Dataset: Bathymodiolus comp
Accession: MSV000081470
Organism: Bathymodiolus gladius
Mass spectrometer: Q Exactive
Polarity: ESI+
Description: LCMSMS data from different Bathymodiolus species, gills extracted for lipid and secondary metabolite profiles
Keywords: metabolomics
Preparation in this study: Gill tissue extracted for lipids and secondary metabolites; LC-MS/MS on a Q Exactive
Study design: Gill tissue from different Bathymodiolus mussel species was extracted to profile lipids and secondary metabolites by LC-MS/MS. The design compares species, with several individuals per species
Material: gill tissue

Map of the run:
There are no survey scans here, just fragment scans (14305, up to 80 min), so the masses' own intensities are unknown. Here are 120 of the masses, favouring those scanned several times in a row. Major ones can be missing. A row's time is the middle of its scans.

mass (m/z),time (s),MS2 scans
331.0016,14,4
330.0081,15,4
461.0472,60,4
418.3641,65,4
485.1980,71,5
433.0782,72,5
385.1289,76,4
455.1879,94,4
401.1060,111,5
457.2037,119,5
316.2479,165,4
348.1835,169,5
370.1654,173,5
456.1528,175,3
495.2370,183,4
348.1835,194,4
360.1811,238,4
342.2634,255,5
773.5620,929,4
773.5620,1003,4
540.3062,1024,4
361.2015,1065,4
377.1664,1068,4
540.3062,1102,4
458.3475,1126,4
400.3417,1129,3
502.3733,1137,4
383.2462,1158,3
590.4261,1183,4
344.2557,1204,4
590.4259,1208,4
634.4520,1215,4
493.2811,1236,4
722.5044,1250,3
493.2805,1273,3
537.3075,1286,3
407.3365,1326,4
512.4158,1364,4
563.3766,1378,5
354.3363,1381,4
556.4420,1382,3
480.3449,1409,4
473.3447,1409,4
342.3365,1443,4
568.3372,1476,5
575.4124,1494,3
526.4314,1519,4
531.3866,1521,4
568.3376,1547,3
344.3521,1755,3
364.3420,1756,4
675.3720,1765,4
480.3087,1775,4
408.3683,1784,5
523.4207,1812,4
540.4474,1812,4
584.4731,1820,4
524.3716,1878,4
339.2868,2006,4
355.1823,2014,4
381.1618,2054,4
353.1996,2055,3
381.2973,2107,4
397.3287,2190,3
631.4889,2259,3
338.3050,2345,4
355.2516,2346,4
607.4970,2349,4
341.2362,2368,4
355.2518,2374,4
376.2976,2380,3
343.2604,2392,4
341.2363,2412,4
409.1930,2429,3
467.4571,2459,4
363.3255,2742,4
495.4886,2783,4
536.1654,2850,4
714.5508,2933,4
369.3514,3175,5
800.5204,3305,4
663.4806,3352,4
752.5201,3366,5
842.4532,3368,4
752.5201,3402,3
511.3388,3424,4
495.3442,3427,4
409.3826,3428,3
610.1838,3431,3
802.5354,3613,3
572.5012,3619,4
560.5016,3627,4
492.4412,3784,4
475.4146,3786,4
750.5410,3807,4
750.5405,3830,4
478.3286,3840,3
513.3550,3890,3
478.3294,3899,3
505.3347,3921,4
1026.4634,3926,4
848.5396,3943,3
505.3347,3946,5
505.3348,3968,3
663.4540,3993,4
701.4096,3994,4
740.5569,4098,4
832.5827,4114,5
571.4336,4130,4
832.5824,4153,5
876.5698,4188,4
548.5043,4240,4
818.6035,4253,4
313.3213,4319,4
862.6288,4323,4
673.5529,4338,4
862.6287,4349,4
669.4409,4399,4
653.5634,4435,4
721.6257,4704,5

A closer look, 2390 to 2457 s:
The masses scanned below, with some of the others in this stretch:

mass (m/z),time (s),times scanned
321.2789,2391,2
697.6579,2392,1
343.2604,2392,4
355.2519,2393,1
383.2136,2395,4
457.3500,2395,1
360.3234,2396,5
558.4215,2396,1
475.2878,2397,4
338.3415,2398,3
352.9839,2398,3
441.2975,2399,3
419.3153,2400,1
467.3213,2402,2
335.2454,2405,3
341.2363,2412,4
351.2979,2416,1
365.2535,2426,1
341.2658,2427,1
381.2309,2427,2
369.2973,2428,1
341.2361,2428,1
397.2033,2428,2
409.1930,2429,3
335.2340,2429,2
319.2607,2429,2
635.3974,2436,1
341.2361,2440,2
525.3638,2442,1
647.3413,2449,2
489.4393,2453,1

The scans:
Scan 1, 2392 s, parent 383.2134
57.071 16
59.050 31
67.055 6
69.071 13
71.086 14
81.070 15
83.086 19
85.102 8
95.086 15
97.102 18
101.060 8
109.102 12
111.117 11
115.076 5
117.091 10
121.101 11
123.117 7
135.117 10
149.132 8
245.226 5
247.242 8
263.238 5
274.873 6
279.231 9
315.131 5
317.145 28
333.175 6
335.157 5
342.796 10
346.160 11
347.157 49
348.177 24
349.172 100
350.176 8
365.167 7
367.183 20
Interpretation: Losses from the precursor: H2O + NH3 to 348.177. Small ions: 123.117 C9H15+, 121.101 C9H13+, 117.091 C6H13O2+, 111.117 C8H15+, 109.102 C8H13+, 101.060 C5H9O2+, 97.102 C7H13+, 95.086 C7H11+, 85.102 C6H13+, 83.086 C6H11+, 81.070 C6H9+, 71.086 C5H11+, 69.071 C5H9+, 67.055 C5H7+.

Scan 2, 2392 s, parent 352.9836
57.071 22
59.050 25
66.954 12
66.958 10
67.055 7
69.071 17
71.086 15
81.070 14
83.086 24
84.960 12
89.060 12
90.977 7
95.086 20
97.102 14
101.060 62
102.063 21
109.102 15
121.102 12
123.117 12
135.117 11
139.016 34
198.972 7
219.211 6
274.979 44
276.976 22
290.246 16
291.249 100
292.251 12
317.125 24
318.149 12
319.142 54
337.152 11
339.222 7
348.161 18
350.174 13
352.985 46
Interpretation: Small ions: 135.117 C10H15+, 123.117 C9H15+, 121.102 C9H13+, 109.102 C8H13+, 101.060 C5H9O2+, 97.102 C7H13+, 95.086 C7H11+, 89.060 C4H9O2+, 83.086 C6H11+, 81.070 C6H9+, 71.086 C5H11+, 69.071 C5H9+, 67.055 C5H7+.

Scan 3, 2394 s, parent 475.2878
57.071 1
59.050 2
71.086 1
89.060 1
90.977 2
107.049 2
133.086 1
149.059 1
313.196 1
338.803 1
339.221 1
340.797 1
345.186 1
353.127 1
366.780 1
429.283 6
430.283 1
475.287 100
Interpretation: Losses from the precursor: CH2O2 to 429.283. Small ions: 107.049 C7H7O+, 89.060 C4H9O2+, 71.086 C5H11+, 57.071 C4H9+. Often a marker: 89.060 (polyethylene glycol unit); isomers are possible.

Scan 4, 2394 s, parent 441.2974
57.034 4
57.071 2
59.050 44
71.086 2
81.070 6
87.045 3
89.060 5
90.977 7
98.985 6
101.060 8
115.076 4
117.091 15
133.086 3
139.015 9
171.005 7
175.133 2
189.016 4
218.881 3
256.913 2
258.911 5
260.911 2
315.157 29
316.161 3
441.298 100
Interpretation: [M+Na]+ of C26H42O4; a weak lead is Diisononyl phthalate, CC(C)CCCCCCOC(=O)c1ccccc1C(=O)OCCCCCCC(C)C or something close to it.
Fragment ions: 441.298 C26H42NaO4+ (precursor); 189.016 C8H6NaO4+; 175.133 C9H19O3+; 117.091 C6H13O2+; 115.076 C6H11O2+; 101.060 C5H9O2+; 87.045 C4H7O2+; 81.070 C6H9+; 71.086 C5H11+; 59.050 C3H7O+; 57.071 C4H9+; 57.034 C3H5O+

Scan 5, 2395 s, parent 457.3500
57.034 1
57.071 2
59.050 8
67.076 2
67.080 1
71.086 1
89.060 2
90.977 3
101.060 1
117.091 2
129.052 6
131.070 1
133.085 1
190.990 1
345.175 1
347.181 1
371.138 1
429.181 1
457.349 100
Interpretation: Small ions: 117.091 C6H13O2+, 101.060 C5H9O2+, 89.060 C4H9O2+, 71.086 C5H11+, 57.071 C4H9+, 57.034 C3H5O+. Often a marker: 89.060 (polyethylene glycol unit); isomers are possible.

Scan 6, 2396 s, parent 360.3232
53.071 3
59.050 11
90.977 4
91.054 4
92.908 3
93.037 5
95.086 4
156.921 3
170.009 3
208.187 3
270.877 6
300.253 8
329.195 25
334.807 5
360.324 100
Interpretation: Composition C22H43NNaO+; not identified further. Another ion of the same compound would help confirm this.

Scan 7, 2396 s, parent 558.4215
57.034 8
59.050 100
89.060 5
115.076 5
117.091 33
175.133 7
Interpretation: [M+NH4]+ of C27H56O10; best candidate, uncertain: PPG (9), CC(O)COC(C)COC(C)COC(C)COC(C)COC(C)COC(C)COC(C)COC(C)CO. Likely class: Organooxygen compounds.
Possible structures for C27H56O10 [M+NH4]+ (probability): PPG (9), CC(O)COC(C)COC(C)COC(C)COC(C)COC(C)COC(C)COC(C)COC(C)CO, p=0.58; not listed, p=0.42
Fragment ions: 175.133 C9H19O3+; 117.091 C6H13O2+; 115.076 C6H11O2+; 89.060 C4H9O2+; 59.050 C3H7O+; 57.034 C3H5O+

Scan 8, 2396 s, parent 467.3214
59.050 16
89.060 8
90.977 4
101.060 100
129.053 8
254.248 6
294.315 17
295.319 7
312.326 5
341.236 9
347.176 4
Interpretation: C23H47O9+; most likely C23H46O9 as [M+H]+. No structure assigned.
Possible structures for C23H46O9 [M+H]+ (probability): CC(=O)OC(C)COC(C)COC(C)COC(C)COC(C)COC(C)COC(C)CO (in silico), p=0.07; CC(=O)OCC(C)OCC(C)OCC(C)OCC(C)OCC(C)OCC(C)OCC(C)O (in silico), p=0.03; not listed, p=0.90
Fragment ions: 101.060 C5H9O2+; 89.060 C4H9O2+; 59.050 C3H7O+

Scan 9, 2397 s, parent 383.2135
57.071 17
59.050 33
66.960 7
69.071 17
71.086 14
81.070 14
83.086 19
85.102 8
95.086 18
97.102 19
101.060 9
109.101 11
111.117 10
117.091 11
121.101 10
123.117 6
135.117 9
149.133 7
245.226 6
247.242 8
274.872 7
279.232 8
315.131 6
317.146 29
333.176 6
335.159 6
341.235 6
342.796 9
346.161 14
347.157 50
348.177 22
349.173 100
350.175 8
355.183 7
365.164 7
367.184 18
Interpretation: Losses from the precursor: H2O + NH3 to 348.177. Small ions: 149.133 C11H17+, 135.117 C10H15+, 123.117 C9H15+, 121.101 C9H13+, 117.091 C6H13O2+, 111.117 C8H15+, 109.101 C8H13+, 101.060 C5H9O2+, 97.102 C7H13+, 95.086 C7H11+, 85.102 C6H13+, 83.086 C6H11+, 81.070 C6H9+, 71.086 C5H11+, 69.071 C5H9+.

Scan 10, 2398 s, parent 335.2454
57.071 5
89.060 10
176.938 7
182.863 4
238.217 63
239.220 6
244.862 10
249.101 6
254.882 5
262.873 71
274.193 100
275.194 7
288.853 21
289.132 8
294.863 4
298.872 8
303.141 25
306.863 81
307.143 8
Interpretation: Small ions: 89.060 C4H9O2+, 57.071 C4H9+.

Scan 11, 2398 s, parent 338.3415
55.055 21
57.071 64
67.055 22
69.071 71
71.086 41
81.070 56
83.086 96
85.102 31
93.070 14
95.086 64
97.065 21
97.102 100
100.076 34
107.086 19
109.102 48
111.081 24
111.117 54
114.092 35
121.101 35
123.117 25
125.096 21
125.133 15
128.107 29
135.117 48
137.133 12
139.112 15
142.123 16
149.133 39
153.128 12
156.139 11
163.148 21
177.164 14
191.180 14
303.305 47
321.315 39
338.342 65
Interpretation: C22H44NO+; most likely C22H43NO as [M+H]+. No structure assigned.
Fragment ions: 338.342 C22H44NO+ (precursor); 177.164 C13H21+; 163.148 C12H19+; 156.139 C9H18NO+; 153.128 C10H17O+; 149.133 C11H17+; 142.123 C8H16NO+; 139.112 C9H15O+; 137.133 C10H17+; 135.117 C10H15+; 128.107 C7H14NO+; 125.133 C9H17+; 125.096 C8H13O+; 123.117 C9H15+; 121.101 C9H13+; 114.092 C6H12NO+; 111.117 C8H15+; 111.081 C7H11O+; 109.102 C8H13+; 107.086 C8H11+; 100.076 C5H10NO+; 97.102 C7H13+; 97.065 C6H9O+; 95.086 C7H11+; 93.070 C7H9+; 85.102 C6H13+; 83.086 C6H11+; 81.070 C6H9+; 71.086 C5H11+; 69.071 C5H9+; 67.055 C5H7+; 57.071 C4H9+; 55.055 C4H7+

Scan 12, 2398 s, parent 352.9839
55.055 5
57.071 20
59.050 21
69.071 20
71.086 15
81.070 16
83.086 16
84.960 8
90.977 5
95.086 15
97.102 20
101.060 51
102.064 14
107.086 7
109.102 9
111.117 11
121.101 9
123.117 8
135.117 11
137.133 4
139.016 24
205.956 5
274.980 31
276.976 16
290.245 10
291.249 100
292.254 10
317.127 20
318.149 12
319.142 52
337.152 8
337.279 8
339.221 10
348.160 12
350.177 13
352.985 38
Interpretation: Small ions: 135.117 C10H15+, 123.117 C9H15+, 121.101 C9H13+, 111.117 C8H15+, 109.102 C8H13+, 107.086 C8H11+, 101.060 C5H9O2+, 97.102 C7H13+, 95.086 C7H11+, 83.086 C6H11+, 81.070 C6H9+, 71.086 C5H11+.

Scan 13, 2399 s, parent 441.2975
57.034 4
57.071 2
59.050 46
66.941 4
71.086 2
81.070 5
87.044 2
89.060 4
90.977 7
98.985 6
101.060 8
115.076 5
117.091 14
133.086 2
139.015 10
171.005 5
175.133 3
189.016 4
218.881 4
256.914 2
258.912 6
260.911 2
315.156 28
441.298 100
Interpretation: [M+Na]+ of C26H42O4; a weak lead is Diisononyl phthalate, CC(C)CCCCCCOC(=O)c1ccccc1C(=O)OCCCCCCC(C)C or something close to it.
Fragment ions: 441.298 C26H42NaO4+ (precursor); 189.016 C8H6NaO4+; 175.133 C9H19O3+; 117.091 C6H13O2+; 115.076 C6H11O2+; 101.060 C5H9O2+; 87.044 C4H7O2+; 81.070 C6H9+; 71.086 C5H11+; 59.050 C3H7O+; 57.071 C4H9+; 57.034 C3H5O+

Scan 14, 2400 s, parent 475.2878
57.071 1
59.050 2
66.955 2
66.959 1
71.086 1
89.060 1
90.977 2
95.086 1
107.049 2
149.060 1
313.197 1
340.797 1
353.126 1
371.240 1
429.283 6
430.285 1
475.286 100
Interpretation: Losses from the precursor: CH2O2 to 429.283. Small ions: 107.049 C7H7O+, 95.086 C7H11+, 89.060 C4H9O2+, 71.086 C5H11+, 57.071 C4H9+. Often a marker: 89.060 (polyethylene glycol unit); isomers are possible.

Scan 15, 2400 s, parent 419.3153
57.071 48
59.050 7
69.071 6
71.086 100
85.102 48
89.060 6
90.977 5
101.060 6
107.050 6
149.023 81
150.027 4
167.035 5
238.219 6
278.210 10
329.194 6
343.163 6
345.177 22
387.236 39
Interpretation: Small ions: 149.023 C8H5O3+, 107.050 C7H7O+, 101.060 C5H9O2+, 89.060 C4H9O2+, 85.102 C6H13+, 71.086 C5H11+. Often a marker: 149.023 (phthalate); isomers are possible.

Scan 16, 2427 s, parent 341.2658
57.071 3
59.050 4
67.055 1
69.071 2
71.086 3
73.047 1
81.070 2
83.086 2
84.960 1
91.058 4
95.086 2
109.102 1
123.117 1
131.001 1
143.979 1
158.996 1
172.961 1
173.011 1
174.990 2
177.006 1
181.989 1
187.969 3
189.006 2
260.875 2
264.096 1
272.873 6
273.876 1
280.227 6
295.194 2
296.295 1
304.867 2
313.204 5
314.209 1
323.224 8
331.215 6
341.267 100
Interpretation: Small ions: 123.117 C9H15+, 109.102 C8H13+, 95.086 C7H11+, 83.086 C6H11+, 81.070 C6H9+, 71.086 C5H11+, 67.055 C5H7+.

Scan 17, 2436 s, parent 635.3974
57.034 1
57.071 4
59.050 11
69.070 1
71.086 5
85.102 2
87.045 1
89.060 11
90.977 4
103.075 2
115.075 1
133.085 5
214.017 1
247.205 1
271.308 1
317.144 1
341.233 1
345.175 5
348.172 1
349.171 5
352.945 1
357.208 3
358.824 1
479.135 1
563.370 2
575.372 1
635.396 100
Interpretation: Small ions: 115.075 C6H11O2+, 89.060 C4H9O2+, 87.045 C4H7O2+, 85.102 C6H13+, 71.086 C5H11+, 69.070 C5H9+, 57.071 C4H9+, 57.034 C3H5O+. Often a marker: 89.060 (polyethylene glycol unit); isomers are possible.

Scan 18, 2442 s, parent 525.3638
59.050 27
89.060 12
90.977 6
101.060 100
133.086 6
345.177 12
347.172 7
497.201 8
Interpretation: C26H53O10+; most likely C26H52O10 as [M+H]+. No structure assigned.
Possible structures for C26H52O10 [M+H]+ (probability): CC(=O)OCC(C)OCC(C)OCC(C)OCC(C)OCC(C)OCC(C)OCC(C)OCC(C)O (in silico), p=0.07; CC(=O)OC(C)COC(C)COC(C)COC(C)COC(C)COC(C)COC(C)COC(C)CO (in silico), p=0.05; CC(=O)OCCCOCCCOCCCOCCCOCCCOCCCOCCCOCCCO, p=0.04; not listed, p=0.84
Fragment ions: 345.177 C13H29O10+; 133.086 C6H13O3+; 101.060 C5H9O2+; 89.060 C4H9O2+; 59.050 C3H7O+

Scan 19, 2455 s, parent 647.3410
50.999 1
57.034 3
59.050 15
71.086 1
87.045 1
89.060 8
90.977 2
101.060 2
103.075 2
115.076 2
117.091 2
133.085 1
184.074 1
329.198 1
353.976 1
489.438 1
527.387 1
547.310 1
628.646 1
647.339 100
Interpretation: Small ions: 117.091 C6H13O2+, 115.076 C6H11O2+, 103.075 C5H11O2+, 101.060 C5H9O2+, 89.060 C4H9O2+, 87.045 C4H7O2+, 71.086 C5H11+, 57.034 C3H5O+. Often a marker: 89.060 (polyethylene glycol unit); isomers are possible.

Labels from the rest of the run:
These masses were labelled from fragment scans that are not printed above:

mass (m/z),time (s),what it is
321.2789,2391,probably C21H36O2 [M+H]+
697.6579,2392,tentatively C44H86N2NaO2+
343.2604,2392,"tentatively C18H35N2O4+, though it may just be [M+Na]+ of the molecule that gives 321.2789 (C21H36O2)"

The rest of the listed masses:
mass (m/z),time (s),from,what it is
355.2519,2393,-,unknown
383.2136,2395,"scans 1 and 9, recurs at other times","unknown (perhaps background, or a peak's tail)"
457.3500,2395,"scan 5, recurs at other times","unknown (perhaps background, or a peak's tail)"
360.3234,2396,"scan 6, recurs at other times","probably C22H43NNaO+ (perhaps background, or a peak's tail)"
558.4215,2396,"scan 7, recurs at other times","tentatively PPG (9), C27H56O10 [M+NH4]+, usually a lab contaminant (perhaps background, or a peak's tail)"
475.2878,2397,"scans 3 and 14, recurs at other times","unknown (perhaps background, or a peak's tail)"
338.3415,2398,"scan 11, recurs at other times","probably C22H43NO [M+H]+ (perhaps background, or a peak's tail)"
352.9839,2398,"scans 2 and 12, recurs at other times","unknown (perhaps background, or a peak's tail)"
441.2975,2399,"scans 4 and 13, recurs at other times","tentatively Diisononyl phthalate or an isomer, C26H42O4 [M+Na]+, usually a lab contaminant (perhaps background, or a peak's tail)"
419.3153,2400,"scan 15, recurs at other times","unknown (perhaps background, or a peak's tail)"
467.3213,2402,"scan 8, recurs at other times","probably C23H46O9 [M+H]+ (perhaps background, or a peak's tail)"
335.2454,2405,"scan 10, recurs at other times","unknown (perhaps background, or a peak's tail)"
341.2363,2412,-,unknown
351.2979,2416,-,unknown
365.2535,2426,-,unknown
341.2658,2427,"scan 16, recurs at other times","unknown (perhaps background, or a peak's tail)"
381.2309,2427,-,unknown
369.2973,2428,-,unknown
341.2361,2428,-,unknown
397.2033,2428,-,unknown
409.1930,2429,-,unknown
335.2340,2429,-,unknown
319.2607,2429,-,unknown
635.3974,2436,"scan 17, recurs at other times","unknown (perhaps background, or a peak's tail)"
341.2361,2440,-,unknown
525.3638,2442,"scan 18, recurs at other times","probably C26H52O10 [M+H]+ (perhaps background, or a peak's tail)"
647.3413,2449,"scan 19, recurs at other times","unknown (perhaps background, or a peak's tail)"
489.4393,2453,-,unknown